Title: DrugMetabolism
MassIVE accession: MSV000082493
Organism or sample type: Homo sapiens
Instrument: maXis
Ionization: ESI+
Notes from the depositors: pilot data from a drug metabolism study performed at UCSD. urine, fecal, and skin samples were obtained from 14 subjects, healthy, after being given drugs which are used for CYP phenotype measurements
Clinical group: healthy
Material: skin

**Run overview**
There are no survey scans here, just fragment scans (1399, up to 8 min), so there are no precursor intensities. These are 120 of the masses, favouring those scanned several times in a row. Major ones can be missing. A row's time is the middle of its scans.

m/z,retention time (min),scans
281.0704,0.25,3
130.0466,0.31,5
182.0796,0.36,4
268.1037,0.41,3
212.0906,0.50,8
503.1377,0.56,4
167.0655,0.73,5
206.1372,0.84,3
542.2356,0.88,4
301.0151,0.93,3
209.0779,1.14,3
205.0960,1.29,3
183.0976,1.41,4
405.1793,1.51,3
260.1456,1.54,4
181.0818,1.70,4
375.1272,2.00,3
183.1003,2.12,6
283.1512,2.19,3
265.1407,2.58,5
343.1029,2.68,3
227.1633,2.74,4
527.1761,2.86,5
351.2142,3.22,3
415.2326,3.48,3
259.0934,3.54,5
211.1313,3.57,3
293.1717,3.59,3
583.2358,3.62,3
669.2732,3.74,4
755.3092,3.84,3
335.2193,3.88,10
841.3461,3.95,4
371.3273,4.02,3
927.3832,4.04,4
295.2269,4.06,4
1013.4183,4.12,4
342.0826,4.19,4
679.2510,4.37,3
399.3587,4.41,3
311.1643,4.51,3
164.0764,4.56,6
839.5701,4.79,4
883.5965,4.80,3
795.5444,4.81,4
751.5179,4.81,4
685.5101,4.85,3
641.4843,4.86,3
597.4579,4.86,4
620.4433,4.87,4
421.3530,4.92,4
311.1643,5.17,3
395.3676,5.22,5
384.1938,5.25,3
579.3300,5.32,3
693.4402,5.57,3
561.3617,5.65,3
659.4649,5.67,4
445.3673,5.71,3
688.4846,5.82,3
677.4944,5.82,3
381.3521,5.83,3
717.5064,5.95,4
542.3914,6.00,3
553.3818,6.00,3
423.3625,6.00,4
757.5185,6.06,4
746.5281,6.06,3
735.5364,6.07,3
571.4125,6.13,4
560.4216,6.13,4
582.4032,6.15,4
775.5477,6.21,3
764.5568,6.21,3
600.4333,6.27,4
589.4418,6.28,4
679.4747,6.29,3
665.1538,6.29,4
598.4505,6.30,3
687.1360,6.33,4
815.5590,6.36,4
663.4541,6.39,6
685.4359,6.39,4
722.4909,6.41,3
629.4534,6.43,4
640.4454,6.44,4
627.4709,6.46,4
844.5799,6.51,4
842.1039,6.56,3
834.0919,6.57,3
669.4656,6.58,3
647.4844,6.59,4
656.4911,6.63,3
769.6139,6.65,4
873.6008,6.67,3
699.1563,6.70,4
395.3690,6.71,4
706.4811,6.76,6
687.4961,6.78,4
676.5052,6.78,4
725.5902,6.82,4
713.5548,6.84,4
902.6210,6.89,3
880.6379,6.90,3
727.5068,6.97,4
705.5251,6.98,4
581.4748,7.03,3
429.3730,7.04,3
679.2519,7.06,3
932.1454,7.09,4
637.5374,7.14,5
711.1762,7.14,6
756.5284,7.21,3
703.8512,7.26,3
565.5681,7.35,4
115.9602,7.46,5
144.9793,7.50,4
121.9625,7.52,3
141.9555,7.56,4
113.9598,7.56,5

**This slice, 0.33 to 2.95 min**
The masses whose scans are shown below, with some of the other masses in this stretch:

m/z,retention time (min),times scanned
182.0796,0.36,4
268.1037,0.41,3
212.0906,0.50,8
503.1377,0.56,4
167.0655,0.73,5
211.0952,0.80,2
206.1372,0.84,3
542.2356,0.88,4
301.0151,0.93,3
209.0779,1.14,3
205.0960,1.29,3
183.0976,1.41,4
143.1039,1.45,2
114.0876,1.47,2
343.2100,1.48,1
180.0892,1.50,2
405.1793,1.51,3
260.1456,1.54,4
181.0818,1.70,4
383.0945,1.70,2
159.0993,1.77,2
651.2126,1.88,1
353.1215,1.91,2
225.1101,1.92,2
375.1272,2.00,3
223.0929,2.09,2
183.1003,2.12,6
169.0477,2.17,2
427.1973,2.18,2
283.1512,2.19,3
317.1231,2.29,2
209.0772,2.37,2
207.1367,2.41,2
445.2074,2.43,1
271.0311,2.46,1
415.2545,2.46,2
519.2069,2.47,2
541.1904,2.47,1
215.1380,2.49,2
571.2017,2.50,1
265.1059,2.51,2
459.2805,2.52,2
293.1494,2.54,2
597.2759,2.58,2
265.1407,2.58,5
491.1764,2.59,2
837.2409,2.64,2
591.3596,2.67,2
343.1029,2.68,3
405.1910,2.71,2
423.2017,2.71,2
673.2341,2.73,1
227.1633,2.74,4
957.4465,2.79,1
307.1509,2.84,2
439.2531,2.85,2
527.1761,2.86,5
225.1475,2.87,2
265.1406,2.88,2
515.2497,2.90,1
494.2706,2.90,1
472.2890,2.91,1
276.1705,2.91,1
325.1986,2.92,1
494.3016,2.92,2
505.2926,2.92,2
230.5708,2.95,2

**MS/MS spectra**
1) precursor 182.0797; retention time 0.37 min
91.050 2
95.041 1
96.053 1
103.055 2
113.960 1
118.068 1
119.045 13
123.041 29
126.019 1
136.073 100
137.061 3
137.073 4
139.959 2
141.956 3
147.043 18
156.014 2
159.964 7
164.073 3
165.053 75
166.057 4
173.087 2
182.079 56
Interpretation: Tyrosine, C9H11NO3, [M+H]+, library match (level 2). SMILES NC(Cc1ccc(O)cc1)C(=O)O.
Peaks:
- 136.073 C8H10NO+
- 147.043 C9H7O2+
- 165.053 C9H9O3+
- 182.079 precursor

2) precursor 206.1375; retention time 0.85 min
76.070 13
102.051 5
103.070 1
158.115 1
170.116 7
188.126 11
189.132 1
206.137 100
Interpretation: Level 2: Dexpanthenol | C9H19NO4 | [M+H]+ | CC(C)(CO)C(O)C(=O)NCCCO.
Peaks:
- 170.116 C9H16NO2+
- 188.126 C9H18NO3+
- 206.137 precursor

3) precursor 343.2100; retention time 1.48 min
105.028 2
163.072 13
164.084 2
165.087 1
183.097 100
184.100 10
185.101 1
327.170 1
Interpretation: Composition C16H32NaO6+; not identified further.
Peaks:
- 183.097 C8H16NaO3+

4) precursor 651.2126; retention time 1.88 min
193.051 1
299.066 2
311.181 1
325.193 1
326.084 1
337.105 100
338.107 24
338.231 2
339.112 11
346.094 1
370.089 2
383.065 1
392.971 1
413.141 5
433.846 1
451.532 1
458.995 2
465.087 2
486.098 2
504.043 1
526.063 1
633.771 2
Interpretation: Composition C36H36NaO10+; not identified further.

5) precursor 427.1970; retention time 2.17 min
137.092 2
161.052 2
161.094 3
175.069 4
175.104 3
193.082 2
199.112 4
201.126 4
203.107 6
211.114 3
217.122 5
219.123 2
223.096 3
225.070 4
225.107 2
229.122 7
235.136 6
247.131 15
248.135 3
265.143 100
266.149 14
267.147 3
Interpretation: C21H31O9+; most likely C21H30O9 as [M+H]+. No structure assigned.
Peaks:
- 199.112 C14H15O+
- 201.126 C14H17O+
- 217.122 C14H17O2+
- 229.122 C15H17O2+
- 247.131 C15H19O3+
- 265.143 C15H21O4+

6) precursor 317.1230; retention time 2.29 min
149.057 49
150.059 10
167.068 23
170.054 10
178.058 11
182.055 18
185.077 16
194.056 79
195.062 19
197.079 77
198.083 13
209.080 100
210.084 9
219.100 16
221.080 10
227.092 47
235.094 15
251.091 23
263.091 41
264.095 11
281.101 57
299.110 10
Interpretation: C14H21O8+; most likely C14H20O8 as [M+H]+. No structure assigned.
Peaks:
- 149.057 C9H9O2+
- 167.068 C9H11O3+
- 185.077 C9H13O4+
- 197.079 C10H13O4+
- 209.080 C11H13O4+
- 219.100 C13H15O3+
- 221.080 C12H13O4+
- 227.092 C11H15O5+
- 235.094 C13H15O4+
- 251.091 C13H15O5+
- 263.091 C14H15O5+
- 281.101 C14H17O6+
- 299.110 C14H19O7+

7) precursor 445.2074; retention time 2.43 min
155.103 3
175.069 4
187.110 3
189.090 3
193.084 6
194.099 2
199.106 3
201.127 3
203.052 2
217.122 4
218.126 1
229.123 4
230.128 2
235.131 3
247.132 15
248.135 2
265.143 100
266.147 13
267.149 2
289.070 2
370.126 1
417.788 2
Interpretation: [M+H]+ of C21H32O10; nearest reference CC(C=CC1(O)C2(C)COC1(C)CC(OC1OC(CO)C(O)C(O)C1O)C2)=CC(=O)O, or a close isomer.
Peaks:
- 187.110 C13H15O+
- 193.084 C11H13O3+
- 217.122 C14H17O2+
- 229.123 C15H17O2+
- 235.131 C14H19O3+
- 247.132 C15H19O3+
- 265.143 C15H21O4+

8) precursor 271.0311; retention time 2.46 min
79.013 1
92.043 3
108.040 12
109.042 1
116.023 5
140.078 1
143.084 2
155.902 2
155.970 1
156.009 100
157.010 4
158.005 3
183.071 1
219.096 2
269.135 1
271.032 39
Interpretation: Neutral formula C9H10N4O2S2 ([M+H]+); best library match sulfamethizole, SMILES Cc1nnc(NS(=O)(=O)c2ccc(N)cc2)s1.

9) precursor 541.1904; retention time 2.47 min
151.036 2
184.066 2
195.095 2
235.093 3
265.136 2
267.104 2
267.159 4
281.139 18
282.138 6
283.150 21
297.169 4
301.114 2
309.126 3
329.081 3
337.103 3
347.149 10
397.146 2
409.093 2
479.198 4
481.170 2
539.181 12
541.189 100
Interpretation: C23H34NaO13+; most likely C23H34O13 as [M+Na]+. No structure assigned. Another ion of the same compound would help confirm this.
Peaks:
- 151.036 C6H8NaO3+
- 265.136 C13H22NaO4+
- 267.104 C10H19O8+
- 267.159 C15H23O4+
- 281.139 C15H21O5+
- 297.169 C16H25O5+
- 301.114 C10H21O10+
- 309.126 C14H22NaO6+
- 337.103 C20H17O5+
- 481.170 C23H29O11+
- 541.189 precursor

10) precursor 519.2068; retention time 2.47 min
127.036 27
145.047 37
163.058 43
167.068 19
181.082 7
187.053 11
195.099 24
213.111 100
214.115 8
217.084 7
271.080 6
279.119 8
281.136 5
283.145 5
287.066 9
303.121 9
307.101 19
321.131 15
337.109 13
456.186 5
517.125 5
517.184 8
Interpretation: Elutes with scan 9, and the two masses fit one molecule, C23H34O13, as [M+Na]+ there and [M+H]+ here. That would make the ion C23H35O13+.
Candidates for C23H34O13 [M+H]+, with the chance of each:
- 0.16 COc1cc(CCCO)cc(OC)c1OC1OC(COC(=O)CC(C)(O)CC(=O)O)C(O)C(O)C1O (in silico)
- 0.84 something else
Peaks:
- 127.036 C6H7O3+
- 145.047 C6H9O4+
- 163.058 C6H11O5+
- 167.068 C9H11O3+
- 195.099 C11H15O3+
- 213.111 C11H17O4+
- 217.084 C13H13O3+
- 271.080 C12H15O7+
- 279.119 C15H19O5+
- 281.136 C15H21O5+
- 283.145 C22H19+
- 307.101 C12H19O9+
- 321.131 C17H21O6+
- 337.109 C13H21O10+

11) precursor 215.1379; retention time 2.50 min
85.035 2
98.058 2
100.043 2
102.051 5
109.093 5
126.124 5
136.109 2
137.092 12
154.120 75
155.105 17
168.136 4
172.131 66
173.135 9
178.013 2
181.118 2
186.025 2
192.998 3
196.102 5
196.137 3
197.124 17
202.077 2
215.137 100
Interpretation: C10H19N2O3+; most likely C10H18N2O3 as [M+H]+. No structure assigned.
Candidates for C10H18N2O3 [M+H]+, with the chance of each:
- 0.38 Dethiobiotin, CC1NC(=O)NC1CCCCCC(=O)O
- 0.16 2-[1-[(carbamoylamino)methyl]cyclohexyl]acetic acid, NC(=O)NCC1(CC(=O)O)CCCCC1
- 0.46 something else
Peaks:
- 137.092 C4H13N2O3+
- 154.120 C9H16NO+
- 155.105 C9H15O2+
- 172.131 C9H18NO2+
- 215.137 precursor

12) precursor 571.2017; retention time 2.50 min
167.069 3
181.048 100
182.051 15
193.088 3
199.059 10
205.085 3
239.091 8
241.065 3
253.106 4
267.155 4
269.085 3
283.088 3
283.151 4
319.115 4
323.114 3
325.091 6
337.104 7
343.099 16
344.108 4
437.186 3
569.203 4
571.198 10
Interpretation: C26H35O14+; most likely C26H34O14 as [M+H]+. No structure assigned.
Peaks:
- 181.048 C9H9O4+
- 199.059 C9H11O5+
- 239.091 C12H15O5+
- 283.151 C15H23O5+
- 319.115 C17H19O6+
- 325.091 C15H17O8+
- 343.099 C15H19O9+
- 571.198 precursor

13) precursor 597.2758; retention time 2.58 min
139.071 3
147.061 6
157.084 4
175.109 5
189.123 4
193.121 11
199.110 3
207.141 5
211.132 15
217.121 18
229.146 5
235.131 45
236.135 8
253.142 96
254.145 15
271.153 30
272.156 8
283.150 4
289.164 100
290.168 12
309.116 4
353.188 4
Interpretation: C26H45O15+; most likely C26H44O15 as [M+H]+. No structure assigned. Class: Fatty Acyls.
Peaks:
- 175.109 C12H15O+
- 193.121 C12H17O2+
- 211.132 C12H19O3+
- 217.121 C14H17O2+
- 235.131 C14H19O3+
- 253.142 C14H21O4+
- 271.153 C14H23O5+
- 283.150 C15H23O5+
- 289.164 C14H25O6+

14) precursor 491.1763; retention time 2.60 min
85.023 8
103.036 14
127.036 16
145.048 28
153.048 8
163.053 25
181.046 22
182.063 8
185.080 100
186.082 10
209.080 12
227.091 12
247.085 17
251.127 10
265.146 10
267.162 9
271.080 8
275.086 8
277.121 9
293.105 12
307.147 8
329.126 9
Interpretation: C21H31O13+; most likely C21H30O13 as [M+H]+. No structure assigned.
Candidates for C21H30O13 [M+H]+, with the chance of each:
- 0.15 COc1cc(OC2OC(COC(=O)CC(C)(O)CC(=O)O)C(O)C(O)C2O)cc(OC)c1OC (in silico)
- 0.85 something else
Peaks:
- 145.048 C6H9O4+
- 163.053 C13H7+
- 181.046 C9H9O4+
- 185.080 C9H13O4+
- 209.080 C11H13O4+
- 227.091 C11H15O5+
- 251.127 C14H19O4+
- 271.080 C12H15O7+
- 277.121 C19H17O2+

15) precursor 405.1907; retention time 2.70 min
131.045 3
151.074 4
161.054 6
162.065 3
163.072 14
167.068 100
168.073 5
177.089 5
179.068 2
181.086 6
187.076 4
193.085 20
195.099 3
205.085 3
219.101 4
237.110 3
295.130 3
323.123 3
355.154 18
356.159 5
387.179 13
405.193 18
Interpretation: Composition C22H29O7+; not identified further.
Peaks:
- 151.074 C9H11O2+
- 167.068 C9H11O3+
- 177.089 C11H13O2+
- 181.086 C10H13O3+
- 187.076 C12H11O2+
- 193.085 C11H13O3+
- 219.101 C13H15O3+
- 355.154 C21H23O5+
- 387.179 C22H27O6+

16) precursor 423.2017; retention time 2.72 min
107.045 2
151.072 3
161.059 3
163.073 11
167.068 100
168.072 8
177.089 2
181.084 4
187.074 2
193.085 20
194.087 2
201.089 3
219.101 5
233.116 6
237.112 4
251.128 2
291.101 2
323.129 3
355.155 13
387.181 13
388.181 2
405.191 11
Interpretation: Tentatively 5,5'-Dimethoxysecoisolariciresinol, COc1cc(CC(CO)C(CO)Cc2cc(OC)c(O)c(OC)c2)cc(OC)c1O (C22H30O8, [M+H]+).
Candidates for C22H30O8 [M+H]+, with the chance of each:
- 0.58 5,5'-Dimethoxysecoisolariciresinol, COc1cc(CC(CO)C(CO)Cc2cc(OC)c(O)c(OC)c2)cc(OC)c1O
- 0.42 something else
Peaks:
- 163.073 C10H11O2+
- 167.068 C9H11O3+
- 193.085 C11H13O3+
- 219.101 C13H15O3+
- 233.116 C14H17O3+
- 237.112 C13H17O4+
- 355.155 C21H23O5+
- 387.181 C22H27O6+
- 405.191 C22H29O7+

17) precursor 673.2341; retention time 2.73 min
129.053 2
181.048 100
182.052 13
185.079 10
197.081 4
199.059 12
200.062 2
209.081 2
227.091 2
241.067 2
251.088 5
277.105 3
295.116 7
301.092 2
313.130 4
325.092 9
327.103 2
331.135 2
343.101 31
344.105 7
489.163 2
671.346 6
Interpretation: C30H41O17+; most likely C30H40O17 as [M+H]+. No structure assigned.
Peaks:
- 181.048 C9H9O4+
- 185.079 C9H13O4+
- 199.059 C9H11O5+
- 251.088 C13H15O5+
- 295.116 C15H19O6+
- 325.092 C15H17O8+
- 343.101 C15H19O9+

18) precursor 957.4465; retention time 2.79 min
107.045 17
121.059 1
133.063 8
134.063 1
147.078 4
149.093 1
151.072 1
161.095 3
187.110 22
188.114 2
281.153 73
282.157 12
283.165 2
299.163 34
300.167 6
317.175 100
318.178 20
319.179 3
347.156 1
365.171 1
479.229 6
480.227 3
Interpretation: Composition C50H69O18+; not identified further.
Peaks:
- 133.063 C9H9O+
- 187.110 C13H15O+
- 281.153 C19H21O2+
- 299.163 C19H23O3+
- 317.175 C19H25O4+

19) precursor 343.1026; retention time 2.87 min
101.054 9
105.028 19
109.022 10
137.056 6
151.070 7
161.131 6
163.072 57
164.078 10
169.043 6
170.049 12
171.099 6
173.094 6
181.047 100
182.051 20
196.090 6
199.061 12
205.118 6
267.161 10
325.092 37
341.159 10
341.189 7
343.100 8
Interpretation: Tentative composition C15H19O9+. This scan alone may not settle the call.

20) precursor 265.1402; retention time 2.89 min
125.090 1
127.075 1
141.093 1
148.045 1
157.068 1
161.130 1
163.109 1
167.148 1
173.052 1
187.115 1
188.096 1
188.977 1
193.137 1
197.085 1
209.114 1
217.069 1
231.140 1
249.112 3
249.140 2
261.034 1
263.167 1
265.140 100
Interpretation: Tentative composition C15H21O4+. This scan alone may not settle the call.

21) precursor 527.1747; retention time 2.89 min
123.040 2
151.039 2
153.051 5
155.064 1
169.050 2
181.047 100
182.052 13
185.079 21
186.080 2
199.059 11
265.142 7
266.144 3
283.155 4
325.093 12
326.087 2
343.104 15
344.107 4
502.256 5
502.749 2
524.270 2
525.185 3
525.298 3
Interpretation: C24H31O13+; most likely C24H30O13 as [M+H]+. No structure assigned. This scan alone may not settle the call.
Candidates for C24H30O13 [M+H]+, with the chance of each:
- 0.14 COc1cc(C(=O)OCC2OC(Oc3cc(OC)c(OC)c(OC)c3)C(O)C(O)C2O)cc(OC)c1O
- 0.86 something else
Peaks:
- 181.047 C9H9O4+
- 185.079 C9H13O4+
- 199.059 C9H11O5+
- 265.142 C15H21O4+

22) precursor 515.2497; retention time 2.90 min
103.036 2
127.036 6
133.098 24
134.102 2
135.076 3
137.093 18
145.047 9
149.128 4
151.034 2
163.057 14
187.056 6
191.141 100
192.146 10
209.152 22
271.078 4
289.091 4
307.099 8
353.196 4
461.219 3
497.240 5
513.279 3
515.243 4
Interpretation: Composition C25H39O11+; not identified further. This scan alone may not settle the call.
Peaks:
- 127.036 C6H7O3+
- 145.047 C6H9O4+
- 191.141 C13H19O+
- 209.152 C13H21O2+
- 289.091 C12H17O8+
- 307.099 C12H19O9+
- 353.196 C19H29O6+
- 515.243 precursor

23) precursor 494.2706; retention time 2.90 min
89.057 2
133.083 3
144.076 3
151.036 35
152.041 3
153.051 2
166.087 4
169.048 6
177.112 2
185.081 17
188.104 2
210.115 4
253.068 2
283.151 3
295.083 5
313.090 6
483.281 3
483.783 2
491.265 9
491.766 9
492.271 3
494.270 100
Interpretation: Tentative composition C26H40NO8+. Another ion of the same compound would help confirm this.

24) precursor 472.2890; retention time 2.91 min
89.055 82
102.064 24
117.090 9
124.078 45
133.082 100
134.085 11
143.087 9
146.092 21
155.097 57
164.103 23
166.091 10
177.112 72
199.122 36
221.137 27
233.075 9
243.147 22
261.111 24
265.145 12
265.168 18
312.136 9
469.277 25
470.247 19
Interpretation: By mass alone: 102.064 C3H8N3O+. Formula: undetermined. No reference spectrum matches.

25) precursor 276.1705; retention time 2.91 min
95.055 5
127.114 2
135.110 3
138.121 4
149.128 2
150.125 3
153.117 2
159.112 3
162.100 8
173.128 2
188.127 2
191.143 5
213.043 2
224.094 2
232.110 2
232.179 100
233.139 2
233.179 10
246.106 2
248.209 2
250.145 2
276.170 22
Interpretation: Composition C15H22N3O2+; not identified further. This scan alone may not settle the call.
Candidates for C15H21N3O2 [M+H]+, with the chance of each:
- 0.10 CCCCCc1cccn1C(Cc1cnc[nH]1)C(=O)O (in silico)
- 0.90 something else
Peaks:
- 162.100 C9H12N3+
- 191.143 C13H19O+
- 232.179 C14H22N3+
- 276.170 precursor

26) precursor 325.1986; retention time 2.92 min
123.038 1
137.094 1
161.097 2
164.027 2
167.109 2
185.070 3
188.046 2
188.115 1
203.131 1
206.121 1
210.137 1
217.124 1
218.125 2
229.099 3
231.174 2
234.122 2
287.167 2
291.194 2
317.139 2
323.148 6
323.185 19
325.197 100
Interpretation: Tentative composition C16H30NaO5+. This scan alone may not settle the call.

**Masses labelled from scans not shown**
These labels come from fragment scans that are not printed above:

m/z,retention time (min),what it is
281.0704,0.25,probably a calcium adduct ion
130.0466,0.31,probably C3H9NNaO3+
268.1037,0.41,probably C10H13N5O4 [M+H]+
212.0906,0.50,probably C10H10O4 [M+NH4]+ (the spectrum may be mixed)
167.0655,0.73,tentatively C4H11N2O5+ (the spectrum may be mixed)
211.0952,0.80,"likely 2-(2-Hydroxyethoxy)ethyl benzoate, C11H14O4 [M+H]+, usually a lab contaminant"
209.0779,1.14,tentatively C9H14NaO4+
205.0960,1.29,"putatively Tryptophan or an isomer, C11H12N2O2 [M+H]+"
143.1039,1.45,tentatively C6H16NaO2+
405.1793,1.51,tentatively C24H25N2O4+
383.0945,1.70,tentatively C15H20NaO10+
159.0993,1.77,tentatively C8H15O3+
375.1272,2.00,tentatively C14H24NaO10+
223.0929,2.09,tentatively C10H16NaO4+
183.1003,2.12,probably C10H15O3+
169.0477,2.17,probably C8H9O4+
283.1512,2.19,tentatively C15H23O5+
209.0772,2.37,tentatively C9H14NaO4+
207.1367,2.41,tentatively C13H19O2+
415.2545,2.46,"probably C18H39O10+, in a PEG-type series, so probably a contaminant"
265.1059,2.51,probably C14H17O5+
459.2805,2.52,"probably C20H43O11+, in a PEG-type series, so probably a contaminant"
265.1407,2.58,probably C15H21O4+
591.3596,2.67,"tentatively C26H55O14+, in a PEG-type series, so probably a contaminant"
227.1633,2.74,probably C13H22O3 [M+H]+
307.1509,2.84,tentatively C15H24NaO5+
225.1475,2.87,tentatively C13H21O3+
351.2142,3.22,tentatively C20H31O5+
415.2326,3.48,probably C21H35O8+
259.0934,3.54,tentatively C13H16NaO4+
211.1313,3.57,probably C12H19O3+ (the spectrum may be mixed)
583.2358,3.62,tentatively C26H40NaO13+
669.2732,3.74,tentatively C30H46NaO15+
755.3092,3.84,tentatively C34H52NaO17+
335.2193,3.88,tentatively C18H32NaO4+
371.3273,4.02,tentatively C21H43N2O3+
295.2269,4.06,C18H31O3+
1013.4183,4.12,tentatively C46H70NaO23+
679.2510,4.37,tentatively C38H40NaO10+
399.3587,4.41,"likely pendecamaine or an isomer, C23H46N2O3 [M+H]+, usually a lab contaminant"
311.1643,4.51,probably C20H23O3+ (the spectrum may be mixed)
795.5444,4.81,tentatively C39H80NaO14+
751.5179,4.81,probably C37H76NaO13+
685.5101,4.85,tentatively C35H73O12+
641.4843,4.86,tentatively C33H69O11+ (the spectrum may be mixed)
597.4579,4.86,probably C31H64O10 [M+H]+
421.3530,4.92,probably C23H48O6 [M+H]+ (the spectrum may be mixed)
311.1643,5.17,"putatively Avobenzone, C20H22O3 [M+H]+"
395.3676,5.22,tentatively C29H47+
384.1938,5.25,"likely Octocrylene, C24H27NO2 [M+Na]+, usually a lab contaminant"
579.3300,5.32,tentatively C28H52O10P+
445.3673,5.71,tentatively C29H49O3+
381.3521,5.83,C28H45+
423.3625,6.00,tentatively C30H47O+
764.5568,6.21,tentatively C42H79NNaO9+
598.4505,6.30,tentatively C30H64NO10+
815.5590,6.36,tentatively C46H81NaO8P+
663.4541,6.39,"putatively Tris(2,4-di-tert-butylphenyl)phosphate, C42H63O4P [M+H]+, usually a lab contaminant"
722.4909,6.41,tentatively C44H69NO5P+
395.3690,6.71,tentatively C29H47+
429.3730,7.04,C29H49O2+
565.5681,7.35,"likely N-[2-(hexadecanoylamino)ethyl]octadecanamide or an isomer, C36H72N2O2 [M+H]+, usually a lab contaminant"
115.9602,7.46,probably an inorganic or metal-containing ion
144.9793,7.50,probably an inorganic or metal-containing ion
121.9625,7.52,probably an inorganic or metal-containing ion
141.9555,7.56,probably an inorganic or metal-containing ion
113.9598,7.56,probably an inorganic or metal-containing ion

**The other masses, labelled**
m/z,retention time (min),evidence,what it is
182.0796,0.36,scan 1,"putatively Tyrosine, C9H11NO3 [M+H]+"
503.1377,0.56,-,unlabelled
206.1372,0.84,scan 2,"putatively Dexpanthenol, C9H19NO4 [M+H]+"
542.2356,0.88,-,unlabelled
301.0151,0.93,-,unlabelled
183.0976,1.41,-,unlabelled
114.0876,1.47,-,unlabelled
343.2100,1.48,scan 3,C16H32NaO6+
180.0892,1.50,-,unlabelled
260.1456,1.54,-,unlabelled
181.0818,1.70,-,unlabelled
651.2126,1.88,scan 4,C36H36NaO10+
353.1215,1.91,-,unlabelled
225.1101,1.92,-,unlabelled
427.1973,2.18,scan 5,probably C21H30O9 [M+H]+
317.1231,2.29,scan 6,probably C14H20O8 [M+H]+
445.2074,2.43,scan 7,"tentatively CC(C=CC1(O)C2(C)COC1(C)CC(OC1OC(CO)C(O)C(O)C1O)C2)=CC(=O)O or an isomer, C21H32O10 [M+H]+"
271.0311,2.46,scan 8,"putatively sulfamethizole, C9H10N4O2S2 [M+H]+, often an added standard"
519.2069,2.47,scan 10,probably C23H34O13 [M+H]+
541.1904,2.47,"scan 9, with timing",probably [M+Na]+ of the molecule that gives 519.2069 (C23H34O13)
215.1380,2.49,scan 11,probably C10H18N2O3 [M+H]+
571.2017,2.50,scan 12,probably C26H34O14 [M+H]+
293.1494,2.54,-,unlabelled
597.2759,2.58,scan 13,probably C26H44O15 [M+H]+
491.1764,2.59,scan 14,probably C21H30O13 [M+H]+
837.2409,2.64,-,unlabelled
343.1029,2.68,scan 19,tentatively C15H19O9+
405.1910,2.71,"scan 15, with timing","probably [M+H-H2O]+ of the molecule that gives 423.2017 (tentatively 5,5'-Dimethoxysecoisolariciresinol)"
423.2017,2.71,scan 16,"tentatively 5,5'-Dimethoxysecoisolariciresinol, C22H30O8 [M+H]+"
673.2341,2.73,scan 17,probably C30H40O17 [M+H]+
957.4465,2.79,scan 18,C50H69O18+
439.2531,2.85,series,"likely an ethoxylated polymer, one of a series 44.026 Da apart in neutral mass"
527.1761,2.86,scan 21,probably C24H30O13 [M+H]+
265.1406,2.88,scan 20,tentatively C15H21O4+
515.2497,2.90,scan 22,probably C25H39O11+
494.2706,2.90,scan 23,"tentatively C26H40NO8+, in a PEG-type series, so probably a contaminant"
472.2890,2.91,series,"likely an ethoxylated polymer, one of a series 44.026 Da apart in neutral mass"
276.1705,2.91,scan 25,probably C15H22N3O2+
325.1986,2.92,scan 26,tentatively C16H30NaO5+
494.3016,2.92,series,"likely an ethoxylated polymer, one of a series 44.026 Da apart in neutral mass"
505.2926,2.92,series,"likely an ethoxylated polymer, one of a series 44.026 Da apart in neutral mass"
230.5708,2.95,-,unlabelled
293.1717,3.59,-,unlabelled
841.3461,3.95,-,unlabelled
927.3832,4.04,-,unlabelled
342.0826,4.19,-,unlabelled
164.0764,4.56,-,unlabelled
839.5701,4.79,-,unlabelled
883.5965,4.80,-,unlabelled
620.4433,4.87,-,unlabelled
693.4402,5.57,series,"likely an ethoxylated polymer, one of a series 44.026 Da apart in neutral mass"
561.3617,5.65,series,"likely an ethoxylated polymer, one of a series 44.026 Da apart in neutral mass"
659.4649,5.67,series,"likely an ethoxylated polymer, one of a series 44.026 Da apart in neutral mass"
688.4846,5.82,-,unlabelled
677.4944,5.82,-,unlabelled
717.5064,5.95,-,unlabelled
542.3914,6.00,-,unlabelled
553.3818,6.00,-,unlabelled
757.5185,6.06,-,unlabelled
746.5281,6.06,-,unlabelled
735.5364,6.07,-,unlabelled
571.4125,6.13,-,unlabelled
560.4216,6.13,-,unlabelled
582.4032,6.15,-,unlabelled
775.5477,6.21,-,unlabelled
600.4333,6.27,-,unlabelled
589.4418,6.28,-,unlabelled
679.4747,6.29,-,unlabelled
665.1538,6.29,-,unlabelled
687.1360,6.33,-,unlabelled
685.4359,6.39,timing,"probably [M+Na]+ of the molecule that gives 663.4541 (putatively Tris(2,4-di-tert-butylphenyl)phosphate), usually a lab contaminant"
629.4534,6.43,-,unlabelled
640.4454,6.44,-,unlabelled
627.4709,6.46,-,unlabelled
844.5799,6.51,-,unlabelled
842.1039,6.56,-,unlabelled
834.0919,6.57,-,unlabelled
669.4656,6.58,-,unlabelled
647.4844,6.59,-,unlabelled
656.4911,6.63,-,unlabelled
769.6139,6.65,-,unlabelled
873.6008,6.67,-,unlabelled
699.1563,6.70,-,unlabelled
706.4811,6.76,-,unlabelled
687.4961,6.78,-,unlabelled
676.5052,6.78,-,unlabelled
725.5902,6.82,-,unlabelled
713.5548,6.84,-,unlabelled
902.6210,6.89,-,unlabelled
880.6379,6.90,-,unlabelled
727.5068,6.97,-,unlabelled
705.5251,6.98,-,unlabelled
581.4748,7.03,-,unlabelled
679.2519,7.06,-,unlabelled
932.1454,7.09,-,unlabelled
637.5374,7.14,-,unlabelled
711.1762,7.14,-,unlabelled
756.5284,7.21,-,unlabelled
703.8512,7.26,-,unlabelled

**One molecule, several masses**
- At 2.47 min, 2 masses probably come from one molecule, C23H34O13: 519.2069 [M+H]+ and 541.1904 [M+Na]+.
- At 2.71 min, 2 masses probably come from one molecule, tentatively 5,5'-Dimethoxysecoisolariciresinol (C22H30O8): 423.2017 [M+H]+ and 405.1910 [M+H-H2O]+.
- At 6.39 min, 2 masses probably come from one molecule, putatively Tris(2,4-di-tert-butylphenyl)phosphate (C42H63O4P), usually a lab contaminant: 663.4541 [M+H]+ and 685.4359 [M+Na]+.